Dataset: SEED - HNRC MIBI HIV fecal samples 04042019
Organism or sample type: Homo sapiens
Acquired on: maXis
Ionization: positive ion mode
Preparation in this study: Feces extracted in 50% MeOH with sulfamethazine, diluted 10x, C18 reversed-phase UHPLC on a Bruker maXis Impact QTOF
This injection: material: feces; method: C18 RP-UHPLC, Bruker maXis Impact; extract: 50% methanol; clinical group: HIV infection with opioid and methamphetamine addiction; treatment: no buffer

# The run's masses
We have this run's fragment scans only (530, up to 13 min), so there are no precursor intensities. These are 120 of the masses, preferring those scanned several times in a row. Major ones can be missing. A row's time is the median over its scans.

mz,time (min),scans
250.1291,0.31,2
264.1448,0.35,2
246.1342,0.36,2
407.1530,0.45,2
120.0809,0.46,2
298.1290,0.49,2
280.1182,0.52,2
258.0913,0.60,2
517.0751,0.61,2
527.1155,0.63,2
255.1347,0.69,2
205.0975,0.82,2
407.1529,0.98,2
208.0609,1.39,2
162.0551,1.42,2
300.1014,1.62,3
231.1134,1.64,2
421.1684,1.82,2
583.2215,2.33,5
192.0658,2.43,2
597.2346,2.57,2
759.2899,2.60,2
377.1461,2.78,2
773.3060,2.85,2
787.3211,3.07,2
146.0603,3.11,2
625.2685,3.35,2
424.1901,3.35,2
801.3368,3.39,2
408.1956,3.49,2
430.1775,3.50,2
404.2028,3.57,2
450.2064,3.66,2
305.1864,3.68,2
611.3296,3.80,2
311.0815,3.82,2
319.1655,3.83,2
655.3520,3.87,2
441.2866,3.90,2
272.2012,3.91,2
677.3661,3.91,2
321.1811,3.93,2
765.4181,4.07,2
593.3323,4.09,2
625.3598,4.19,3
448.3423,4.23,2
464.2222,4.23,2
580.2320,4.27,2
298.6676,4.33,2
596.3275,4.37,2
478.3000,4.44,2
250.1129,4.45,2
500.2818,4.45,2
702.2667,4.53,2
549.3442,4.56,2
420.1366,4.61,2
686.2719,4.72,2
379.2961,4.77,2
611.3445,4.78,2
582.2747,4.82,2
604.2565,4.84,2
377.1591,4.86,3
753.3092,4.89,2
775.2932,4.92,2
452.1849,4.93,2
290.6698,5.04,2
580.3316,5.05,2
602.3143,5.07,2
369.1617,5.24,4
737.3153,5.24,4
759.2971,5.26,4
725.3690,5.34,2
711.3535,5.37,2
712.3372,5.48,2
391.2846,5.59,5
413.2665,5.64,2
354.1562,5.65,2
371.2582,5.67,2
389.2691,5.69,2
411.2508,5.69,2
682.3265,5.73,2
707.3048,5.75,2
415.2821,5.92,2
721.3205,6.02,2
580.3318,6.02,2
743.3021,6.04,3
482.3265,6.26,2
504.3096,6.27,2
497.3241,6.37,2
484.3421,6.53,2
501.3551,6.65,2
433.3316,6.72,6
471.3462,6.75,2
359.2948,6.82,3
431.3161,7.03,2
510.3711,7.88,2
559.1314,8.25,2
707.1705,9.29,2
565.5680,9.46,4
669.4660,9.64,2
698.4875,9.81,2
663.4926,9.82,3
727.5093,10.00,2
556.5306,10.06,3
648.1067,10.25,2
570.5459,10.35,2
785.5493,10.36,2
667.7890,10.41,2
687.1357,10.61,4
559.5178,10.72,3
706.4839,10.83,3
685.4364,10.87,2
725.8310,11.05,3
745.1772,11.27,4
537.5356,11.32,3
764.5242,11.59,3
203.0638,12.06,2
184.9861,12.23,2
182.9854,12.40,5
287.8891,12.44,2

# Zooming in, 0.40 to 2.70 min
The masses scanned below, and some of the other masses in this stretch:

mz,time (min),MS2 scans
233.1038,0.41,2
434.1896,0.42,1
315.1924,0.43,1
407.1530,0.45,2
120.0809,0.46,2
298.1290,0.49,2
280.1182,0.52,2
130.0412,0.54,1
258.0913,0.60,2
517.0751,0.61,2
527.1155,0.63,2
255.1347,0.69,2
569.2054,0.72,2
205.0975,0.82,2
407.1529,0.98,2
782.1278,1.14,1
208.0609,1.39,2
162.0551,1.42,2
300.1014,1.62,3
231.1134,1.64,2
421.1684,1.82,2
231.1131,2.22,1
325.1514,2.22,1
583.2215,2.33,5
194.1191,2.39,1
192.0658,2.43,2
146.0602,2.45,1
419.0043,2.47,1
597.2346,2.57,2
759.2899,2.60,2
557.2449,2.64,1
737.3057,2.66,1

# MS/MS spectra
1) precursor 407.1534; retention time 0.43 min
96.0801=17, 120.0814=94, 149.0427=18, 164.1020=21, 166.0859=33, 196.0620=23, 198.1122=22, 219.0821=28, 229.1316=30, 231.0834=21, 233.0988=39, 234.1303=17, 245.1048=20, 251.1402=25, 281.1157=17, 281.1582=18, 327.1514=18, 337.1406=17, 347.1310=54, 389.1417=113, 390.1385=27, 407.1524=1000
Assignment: Precursor loses H2O to 389.1417, C2H4O2 to 347.1310. Tentative formulas, best first: C19H21F2N4O4+, score 0.53. Top candidate: [M+H]+ of C19H20F2N4O4. Under C19H21F2N4O4+: fragment formulas: 389.1417 C19H19F2N4O3+, 347.1310 C17H17F2N4O2+, 233.0988 C11H15F2O3+, 231.0834 C11H13F2O3+, 198.1122 C10H16NO3+, 166.0859 C9H12NO2+, 96.0801 C6H10N+. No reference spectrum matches.

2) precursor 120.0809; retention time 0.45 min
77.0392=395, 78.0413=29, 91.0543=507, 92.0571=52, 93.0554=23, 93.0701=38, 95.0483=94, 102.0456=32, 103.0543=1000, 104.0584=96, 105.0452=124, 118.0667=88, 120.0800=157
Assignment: Composition C8H10N+; not identified further.
Peak formulas, by exact mass:
  m/z 77.0392 C6H5+ loss of C2H5N
  m/z 91.0543 C7H7+ loss of CH3N
  m/z 103.0543 C8H7+ loss of NH3
  m/z 120.0800 precursor

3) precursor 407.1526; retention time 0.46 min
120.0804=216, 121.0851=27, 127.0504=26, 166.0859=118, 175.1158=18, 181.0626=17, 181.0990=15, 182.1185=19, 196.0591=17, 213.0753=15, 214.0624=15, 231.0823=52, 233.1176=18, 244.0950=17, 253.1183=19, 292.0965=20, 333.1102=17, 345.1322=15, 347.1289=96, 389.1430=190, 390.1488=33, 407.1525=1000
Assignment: Precursor loses H2O to 389.1430. Tentative formulas, best first: C19H21F2N4O4+, score 0.66. Top candidate: [M+H]+ of C19H20F2N4O4. Under C19H21F2N4O4+: assigned ions: 389.1430 C19H19F2N4O3+, 292.0965 C18H14NO3+, 253.1183 C12H17N2O4+, 214.0624 C8H9FN3O3+, 181.0990 C6H14FN2O3+, 181.0626 C5H10FN2O4+, 166.0859 C9H12NO2+, 127.0504 C5H7N2O2+, 120.0804 C8H10N+. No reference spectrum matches.

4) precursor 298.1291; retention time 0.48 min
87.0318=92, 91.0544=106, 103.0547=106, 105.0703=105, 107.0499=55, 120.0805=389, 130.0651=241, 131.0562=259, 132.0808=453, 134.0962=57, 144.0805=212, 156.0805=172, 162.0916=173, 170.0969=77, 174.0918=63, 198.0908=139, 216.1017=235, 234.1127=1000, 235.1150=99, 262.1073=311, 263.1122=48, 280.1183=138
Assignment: C14H20NO6+; most likely C14H19NO6 as [M+H]+. No structure assigned. Class: Carboxylic acids and derivatives.
Ranked candidates for C14H19NO6 [M+H]+:
  O=C(O)C(Cc1ccccc1)NCC1(O)OCC(O)C1O (28%)
  O=CC(NC(Cc1ccccc1)C(=O)O)C(O)C(O)CO (in silico) (5%)
  O=C(O)C(Cc1ccccc1)N=CC(O)C(O)C(O)CO (in silico) (3%)
  other (64%)
Peak formulas, by exact mass:
  m/z 91.0544 C7H7+
  m/z 103.0547 C8H7+
  m/z 105.0703 C8H9+
  m/z 107.0499 C7H7O+
  m/z 120.0805 C8H10N+
  m/z 130.0651 C9H8N+
  m/z 132.0808 C9H10N+
  m/z 134.0962 C9H12N+
  m/z 144.0805 C10H10N+
  m/z 156.0805 C11H10N+
  m/z 162.0916 C10H12NO+
  m/z 170.0969 C12H12N+
  m/z 174.0918 C11H12NO+
  m/z 198.0908 C13H12NO+
  m/z 216.1017 C13H14NO2+
  m/z 234.1127 C13H16NO3+ loss of CH2O2 + H2O
  m/z 262.1073 C14H16NO4+ loss of 2 H2O
  m/z 280.1183 C14H18NO5+ loss of H2O

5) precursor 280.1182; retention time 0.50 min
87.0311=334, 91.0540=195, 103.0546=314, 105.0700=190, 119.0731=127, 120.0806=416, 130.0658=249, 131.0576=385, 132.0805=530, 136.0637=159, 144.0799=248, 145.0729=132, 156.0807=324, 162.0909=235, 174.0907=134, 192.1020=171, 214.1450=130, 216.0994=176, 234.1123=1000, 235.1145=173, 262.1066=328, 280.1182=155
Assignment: Appears at about the same time as scan 4, and together they fit one molecule, C14H19NO6, as [M+H]+ there and [M+H-H2O]+ here. So this ion is probably C14H18NO5+.
Peak formulas, by exact mass:
  m/z 91.0540 C7H7+
  m/z 103.0546 C8H7+
  m/z 105.0700 C8H9+
  m/z 119.0731 C8H9N+•
  m/z 120.0806 C8H10N+
  m/z 130.0658 C9H8N+
  m/z 132.0805 C9H10N+
  m/z 144.0799 C10H10N+
  m/z 156.0807 C11H10N+
  m/z 162.0909 C10H12NO+
  m/z 174.0907 C11H12NO+
  m/z 192.1020 C11H14NO2+ loss of C3H4O3
  m/z 234.1123 C13H16NO3+ loss of CH2O2
  m/z 262.1066 C14H16NO4+ loss of H2O
  m/z 280.1182 precursor

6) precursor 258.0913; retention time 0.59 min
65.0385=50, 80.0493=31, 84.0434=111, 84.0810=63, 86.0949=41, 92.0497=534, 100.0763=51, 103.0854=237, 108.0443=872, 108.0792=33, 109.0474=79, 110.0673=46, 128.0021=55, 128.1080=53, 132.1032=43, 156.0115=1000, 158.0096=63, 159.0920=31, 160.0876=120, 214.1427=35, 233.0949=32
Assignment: C10H16N3O3S+; most likely C10H15N3O3S as [M+H]+. No structure assigned. Class: Benzene and substituted derivatives.
Peak formulas, by exact mass:
  m/z 65.0385 C5H5+
  m/z 84.0810 C5H10N+
  m/z 92.0497 C6H6N+
  m/z 100.0763 C5H10NO+
  m/z 108.0443 C6H6NO+
  m/z 128.1080 C7H14NO+
  m/z 156.0115 C6H6NO2S+
  m/z 160.0876 C9H10N3+

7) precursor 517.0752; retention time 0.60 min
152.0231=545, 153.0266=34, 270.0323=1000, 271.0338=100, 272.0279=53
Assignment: Tentative composition C16H20F2N6NaO6S2+. Class: Nucleoside and nucleotide analogues.

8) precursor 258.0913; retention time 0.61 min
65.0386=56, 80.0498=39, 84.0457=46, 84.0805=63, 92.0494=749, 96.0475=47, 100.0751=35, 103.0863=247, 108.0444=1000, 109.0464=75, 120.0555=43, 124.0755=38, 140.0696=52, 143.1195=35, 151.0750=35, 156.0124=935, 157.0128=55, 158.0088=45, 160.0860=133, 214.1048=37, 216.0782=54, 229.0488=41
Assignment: C10H16N3O3S+; most likely C10H15N3O3S as [M+H]+. No structure assigned. Class: Benzene and substituted derivatives. A better scan would help confirm this.
Peak formulas, by exact mass:
  m/z 65.0386 C5H5+
  m/z 84.0805 C5H10N+
  m/z 92.0494 C6H6N+
  m/z 103.0863 C4H11N2O+
  m/z 108.0444 C6H6NO+
  m/z 120.0555 C6H6N3+
  m/z 156.0124 C6H6NO2S+

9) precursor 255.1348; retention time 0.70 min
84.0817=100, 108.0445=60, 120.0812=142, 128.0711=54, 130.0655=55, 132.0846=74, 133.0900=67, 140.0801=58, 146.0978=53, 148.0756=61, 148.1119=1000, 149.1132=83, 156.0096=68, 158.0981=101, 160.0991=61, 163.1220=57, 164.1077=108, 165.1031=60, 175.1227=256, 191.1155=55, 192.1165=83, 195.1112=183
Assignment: C12H19N2O4+; most likely C12H18N2O4 as [M+H]+. No structure assigned.
Peak formulas, by exact mass:
  m/z 84.0817 C5H10N+
  m/z 108.0445 C6H6NO+
  m/z 120.0812 C8H10N+
  m/z 128.0711 C6H10NO2+
  m/z 130.0655 C9H8N+
  m/z 148.0756 C9H10NO+
  m/z 148.1119 C10H14N+
  m/z 164.1077 C10H14NO+ loss of C2H5NO3
  m/z 165.1031 C9H13N2O+ loss of C3H6O3
  m/z 175.1227 C11H15N2+ loss of CH4O4

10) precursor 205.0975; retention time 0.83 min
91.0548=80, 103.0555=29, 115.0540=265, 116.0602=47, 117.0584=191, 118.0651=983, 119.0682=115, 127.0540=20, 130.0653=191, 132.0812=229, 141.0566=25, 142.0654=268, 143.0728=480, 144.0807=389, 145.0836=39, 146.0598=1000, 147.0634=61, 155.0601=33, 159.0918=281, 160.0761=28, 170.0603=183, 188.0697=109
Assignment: Tryptophan, C11H12N2O2, [M+H]+, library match (level 2). SMILES NC(Cc1c[nH]c2ccccc12)C(=O)O. Class: Organoheterocyclic compounds > Indoles and derivatives.
Peak formulas, by exact mass:
  m/z 91.0548 C7H7+
  m/z 115.0540 C9H7+ loss of C2H6N2O2
  m/z 118.0651 C8H8N+ loss of C3H5NO2
  m/z 127.0540 C10H7+ loss of CH6N2O2
  m/z 130.0653 C9H8N+ indolylmethyl (quinolinium)
  m/z 132.0812 C9H10N+ loss of C2H3NO2
  m/z 142.0654 C10H8N+ loss of CH5NO2
  m/z 143.0728 C10H9N+•
  m/z 144.0807 C10H10N+ loss of CH3NO2
  m/z 146.0598 C9H8NO+ loss of C2H5NO
  m/z 159.0918 C10H11N2+ tryptophan immonium
  m/z 170.0603 C11H8NO+ loss of H2O + NH3

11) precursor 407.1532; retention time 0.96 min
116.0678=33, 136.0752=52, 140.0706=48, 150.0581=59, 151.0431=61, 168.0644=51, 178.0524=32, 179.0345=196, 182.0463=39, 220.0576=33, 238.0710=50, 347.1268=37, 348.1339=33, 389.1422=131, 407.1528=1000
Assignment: Precursor loses H2O to 389.1422. By mass alone: 140.0706 C7H10NO2+. Formula: undetermined. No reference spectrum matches.

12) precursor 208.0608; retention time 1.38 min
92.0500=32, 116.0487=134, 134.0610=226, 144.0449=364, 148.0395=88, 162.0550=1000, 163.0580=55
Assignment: C10H10NO4+; most likely C10H9NO4 as [M+H]+. No structure assigned. Class: Indoles and derivatives.
Ranked candidates for C10H9NO4 [M+H]+:
  2-(7-hydroxy-2-oxo-1,3-dihydroindol-3-yl)acetic acid, O=C(O)CC1C(=O)Nc2c(O)cccc21 (14%)
  2-(6-hydroxy-2-oxo-1,3-dihydroindol-3-yl)acetic acid, O=C(O)CC1C(=O)Nc2cc(O)ccc21 (5%)
  2-(5-hydroxy-2-oxo-1,3-dihydroindol-3-yl)acetic acid, O=C(O)CC1C(=O)Nc2ccc(O)cc21 (in silico) (3%)
  other (78%)
Peak formulas, by exact mass:
  m/z 116.0487 C8H6N+ loss of C2H4O4
  m/z 134.0610 C8H8NO+ loss of C2H2O3
  m/z 144.0449 C9H6NO+ loss of CH2O2 + H2O
  m/z 148.0395 C8H6NO2+ loss of C2H4O2
  m/z 162.0550 C9H8NO2+ loss of CH2O2

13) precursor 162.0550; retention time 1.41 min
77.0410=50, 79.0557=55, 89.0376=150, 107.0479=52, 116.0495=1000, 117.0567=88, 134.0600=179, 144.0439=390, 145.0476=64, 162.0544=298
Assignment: Composition C9H8NO2+; not identified further. Class: Quinolines and derivatives. Possibly formed in the source.
Peak formulas, by exact mass:
  m/z 116.0495 C8H6N+ loss of CH2O2
  m/z 134.0600 C8H8NO+ loss of CO
  m/z 144.0439 C9H6NO+ loss of H2O
  m/z 162.0544 precursor

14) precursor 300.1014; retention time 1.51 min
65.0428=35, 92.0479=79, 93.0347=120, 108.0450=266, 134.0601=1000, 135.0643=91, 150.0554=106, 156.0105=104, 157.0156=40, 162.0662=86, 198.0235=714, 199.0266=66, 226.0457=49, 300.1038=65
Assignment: C12H18N3O4S+; most likely C12H17N3O4S as [M+H]+. No structure assigned. Class: Benzene and substituted derivatives.
Peak formulas, by exact mass:
  m/z 108.0450 C6H6NO+
  m/z 134.0601 C8H8NO+
  m/z 150.0554 C8H8NO2+
  m/z 156.0105 C6H6NO2S+
  m/z 162.0662 C8H8N3O+
  m/z 300.1038 precursor

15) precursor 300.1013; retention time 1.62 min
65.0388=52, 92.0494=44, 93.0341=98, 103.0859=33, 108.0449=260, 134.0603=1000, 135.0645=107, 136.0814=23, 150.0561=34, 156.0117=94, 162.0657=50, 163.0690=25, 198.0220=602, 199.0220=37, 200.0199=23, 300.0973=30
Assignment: C12H18N3O4S+; most likely C12H17N3O4S as [M+H]+. No structure assigned. Class: Benzene and substituted derivatives.
Peak formulas, by exact mass:
  m/z 65.0388 C5H5+
  m/z 92.0494 C6H6N+
  m/z 93.0341 C6H5O+
  m/z 108.0449 C6H6NO+
  m/z 134.0603 C8H8NO+
  m/z 156.0117 C6H6NO2S+
  m/z 162.0657 C8H8N3O+
  m/z 198.0220 C8H8NO3S+

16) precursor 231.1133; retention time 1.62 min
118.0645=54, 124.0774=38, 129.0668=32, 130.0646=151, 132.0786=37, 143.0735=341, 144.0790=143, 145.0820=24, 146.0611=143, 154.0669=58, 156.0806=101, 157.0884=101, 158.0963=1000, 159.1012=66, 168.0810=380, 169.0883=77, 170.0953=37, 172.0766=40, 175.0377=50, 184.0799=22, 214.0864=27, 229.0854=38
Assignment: C13H14N2O2, seen as [M+H]+. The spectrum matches Tetrahydroharman-3-carboxylic acid, CC1NC(C(=O)O)Cc2c1[nH]c1ccccc21 (MSI level 2). Class: Harmala alkaloids.
Peak formulas, by exact mass:
  m/z 118.0645 C8H8N+
  m/z 130.0646 C9H8N+ indolylmethyl (quinolinium)
  m/z 143.0735 C10H9N+•
  m/z 146.0611 C9H8NO+ loss of C4H7NO
  m/z 156.0806 C11H10N+ loss of C2H5NO2
  m/z 157.0884 C11H11N+•
  m/z 158.0963 C11H12N+ loss of C2H3NO2
  m/z 168.0810 C12H10N+ loss of CH5NO2
  m/z 214.0864 C13H12NO2+ loss of NH3

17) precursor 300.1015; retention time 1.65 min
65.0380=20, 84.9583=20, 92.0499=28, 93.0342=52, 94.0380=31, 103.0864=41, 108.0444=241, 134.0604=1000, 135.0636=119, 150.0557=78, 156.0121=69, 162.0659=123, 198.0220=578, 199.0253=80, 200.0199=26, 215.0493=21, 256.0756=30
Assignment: C12H18N3O4S+; most likely C12H17N3O4S as [M+H]+. No structure assigned. Class: Benzene and substituted derivatives.
Peak formulas, by exact mass:
  m/z 93.0342 C6H5O+
  m/z 103.0864 C4H11N2O+
  m/z 108.0444 C6H6NO+
  m/z 134.0604 C8H8NO+
  m/z 150.0557 C8H8NO2+
  m/z 156.0121 C6H6NO2S+
  m/z 162.0659 C8H8N3O+
  m/z 198.0220 C8H8NO3S+

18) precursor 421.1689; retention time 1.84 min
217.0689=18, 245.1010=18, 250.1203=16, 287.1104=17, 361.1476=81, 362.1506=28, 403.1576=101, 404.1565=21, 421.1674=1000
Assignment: C16H30NaO11+; most likely C16H30O11 as [M+Na]+. No structure assigned. Class: Organooxygen compounds.
Peak formulas, by exact mass:
  m/z 217.0689 C7H14NaO6+
  m/z 250.1203 C14H18O4+•
  m/z 287.1104 C11H20NaO7+
  m/z 361.1476 C14H26NaO9+ loss of C2H4O2
  m/z 403.1576 C16H28NaO10+ loss of H2O
  m/z 421.1674 precursor

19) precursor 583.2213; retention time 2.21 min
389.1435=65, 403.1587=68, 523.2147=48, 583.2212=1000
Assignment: Tentative composition C22H40NaO16+.
Peak formulas, by exact mass:
  m/z 389.1435 C15H26NaO10+
  m/z 403.1587 C16H28NaO10+
  m/z 583.2212 precursor

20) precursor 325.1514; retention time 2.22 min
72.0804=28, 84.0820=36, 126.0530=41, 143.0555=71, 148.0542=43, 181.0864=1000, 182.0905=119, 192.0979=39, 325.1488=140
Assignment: C14H21N4O5+; most likely C14H20N4O5 as [M+H]+. No structure assigned.
Peak formulas, by exact mass:
  m/z 143.0555 C4H7N4O2+
  m/z 181.0864 C10H13O3+
  m/z 325.1488 precursor

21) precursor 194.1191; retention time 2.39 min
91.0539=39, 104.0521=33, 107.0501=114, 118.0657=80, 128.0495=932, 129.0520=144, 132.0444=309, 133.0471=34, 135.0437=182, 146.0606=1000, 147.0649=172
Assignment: By mass alone: 118.0657 C8H8N+. Formula: undetermined. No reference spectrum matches.

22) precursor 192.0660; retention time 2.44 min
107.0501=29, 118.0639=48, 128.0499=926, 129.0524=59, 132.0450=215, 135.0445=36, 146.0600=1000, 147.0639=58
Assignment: (2-oxo-2,3-dihydro-1H-indol-3-yl)acetic acid, C10H9NO3, [M+H]+, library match (level 2). SMILES O=C(O)CC1C(O)=Nc2ccccc21. (Indoles and derivatives).
Peak formulas, by exact mass:
  m/z 128.0499 C9H6N+ loss of CH2O2 + H2O
  m/z 132.0450 C8H6NO+ loss of C2H4O2
  m/z 146.0600 C9H8NO+ loss of CH2O2

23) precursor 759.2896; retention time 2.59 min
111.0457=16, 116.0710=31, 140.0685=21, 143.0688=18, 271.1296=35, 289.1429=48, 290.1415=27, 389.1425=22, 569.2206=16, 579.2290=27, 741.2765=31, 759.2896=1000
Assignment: Ion C37H40FN8O9+; neutral C37H39FN8O9, RDBE 22; structure open.
Peak formulas, by exact mass:
  m/z 111.0457 C3H8FO3+
  m/z 116.0710 C5H10NO2+
  m/z 741.2765 C37H38FN8O8+ loss of H2O
  m/z 759.2896 precursor

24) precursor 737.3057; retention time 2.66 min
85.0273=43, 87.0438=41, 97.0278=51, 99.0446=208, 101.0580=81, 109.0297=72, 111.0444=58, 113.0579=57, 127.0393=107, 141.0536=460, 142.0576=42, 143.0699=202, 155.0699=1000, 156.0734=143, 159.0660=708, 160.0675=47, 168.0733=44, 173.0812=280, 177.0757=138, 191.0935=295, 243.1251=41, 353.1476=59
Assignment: By mass alone: 127.0393 C6H7O3+, 111.0444 C6H7O2+, 99.0446 C5H7O2+. Formula: undetermined. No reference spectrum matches.

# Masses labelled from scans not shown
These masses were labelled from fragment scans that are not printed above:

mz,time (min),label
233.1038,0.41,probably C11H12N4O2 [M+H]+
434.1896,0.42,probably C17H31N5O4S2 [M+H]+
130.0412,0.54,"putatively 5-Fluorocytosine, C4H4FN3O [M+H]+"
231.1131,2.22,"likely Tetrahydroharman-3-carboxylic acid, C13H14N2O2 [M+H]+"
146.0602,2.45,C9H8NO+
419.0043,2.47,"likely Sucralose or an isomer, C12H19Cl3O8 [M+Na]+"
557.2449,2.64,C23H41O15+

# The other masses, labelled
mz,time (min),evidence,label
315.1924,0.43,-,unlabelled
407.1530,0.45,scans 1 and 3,unlabelled
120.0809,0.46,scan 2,C8H10N+
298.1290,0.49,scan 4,probably C14H19NO6 [M+H]+
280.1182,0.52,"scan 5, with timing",probably [M+H-H2O]+ of the molecule that gives 298.1290 (C14H19NO6)
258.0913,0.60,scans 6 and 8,probably C10H15N3O3S [M+H]+
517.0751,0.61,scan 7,tentatively C16H20F2N6NaO6S2+
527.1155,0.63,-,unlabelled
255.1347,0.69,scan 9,probably C12H18N2O4 [M+H]+
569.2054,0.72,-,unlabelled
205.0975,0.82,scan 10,"putatively Tryptophan, C11H12N2O2 [M+H]+"
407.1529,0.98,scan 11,unlabelled
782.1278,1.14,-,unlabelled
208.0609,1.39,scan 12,probably C10H9NO4 [M+H]+
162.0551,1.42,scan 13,C9H8NO2+
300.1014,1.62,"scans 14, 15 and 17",probably C12H17N3O4S [M+H]+
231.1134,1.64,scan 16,"putatively Tetrahydroharman-3-carboxylic acid, C13H14N2O2 [M+H]+"
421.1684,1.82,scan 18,probably C16H30O11 [M+Na]+
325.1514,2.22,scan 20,probably C14H20N4O5 [M+H]+
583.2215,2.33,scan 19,tentatively C22H40NaO16+
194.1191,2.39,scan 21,unlabelled
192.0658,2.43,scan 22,"putatively (2-oxo-2,3-dihydro-1H-indol-3-yl)acetic acid, C10H9NO3 [M+H]+"
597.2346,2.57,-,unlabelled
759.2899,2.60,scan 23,C37H40FN8O9+
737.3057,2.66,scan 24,unlabelled

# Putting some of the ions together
- At 0.49 min, 2 masses probably come from one molecule, C14H19NO6: 298.1290 [M+H]+ and 280.1182 [M+H-H2O]+.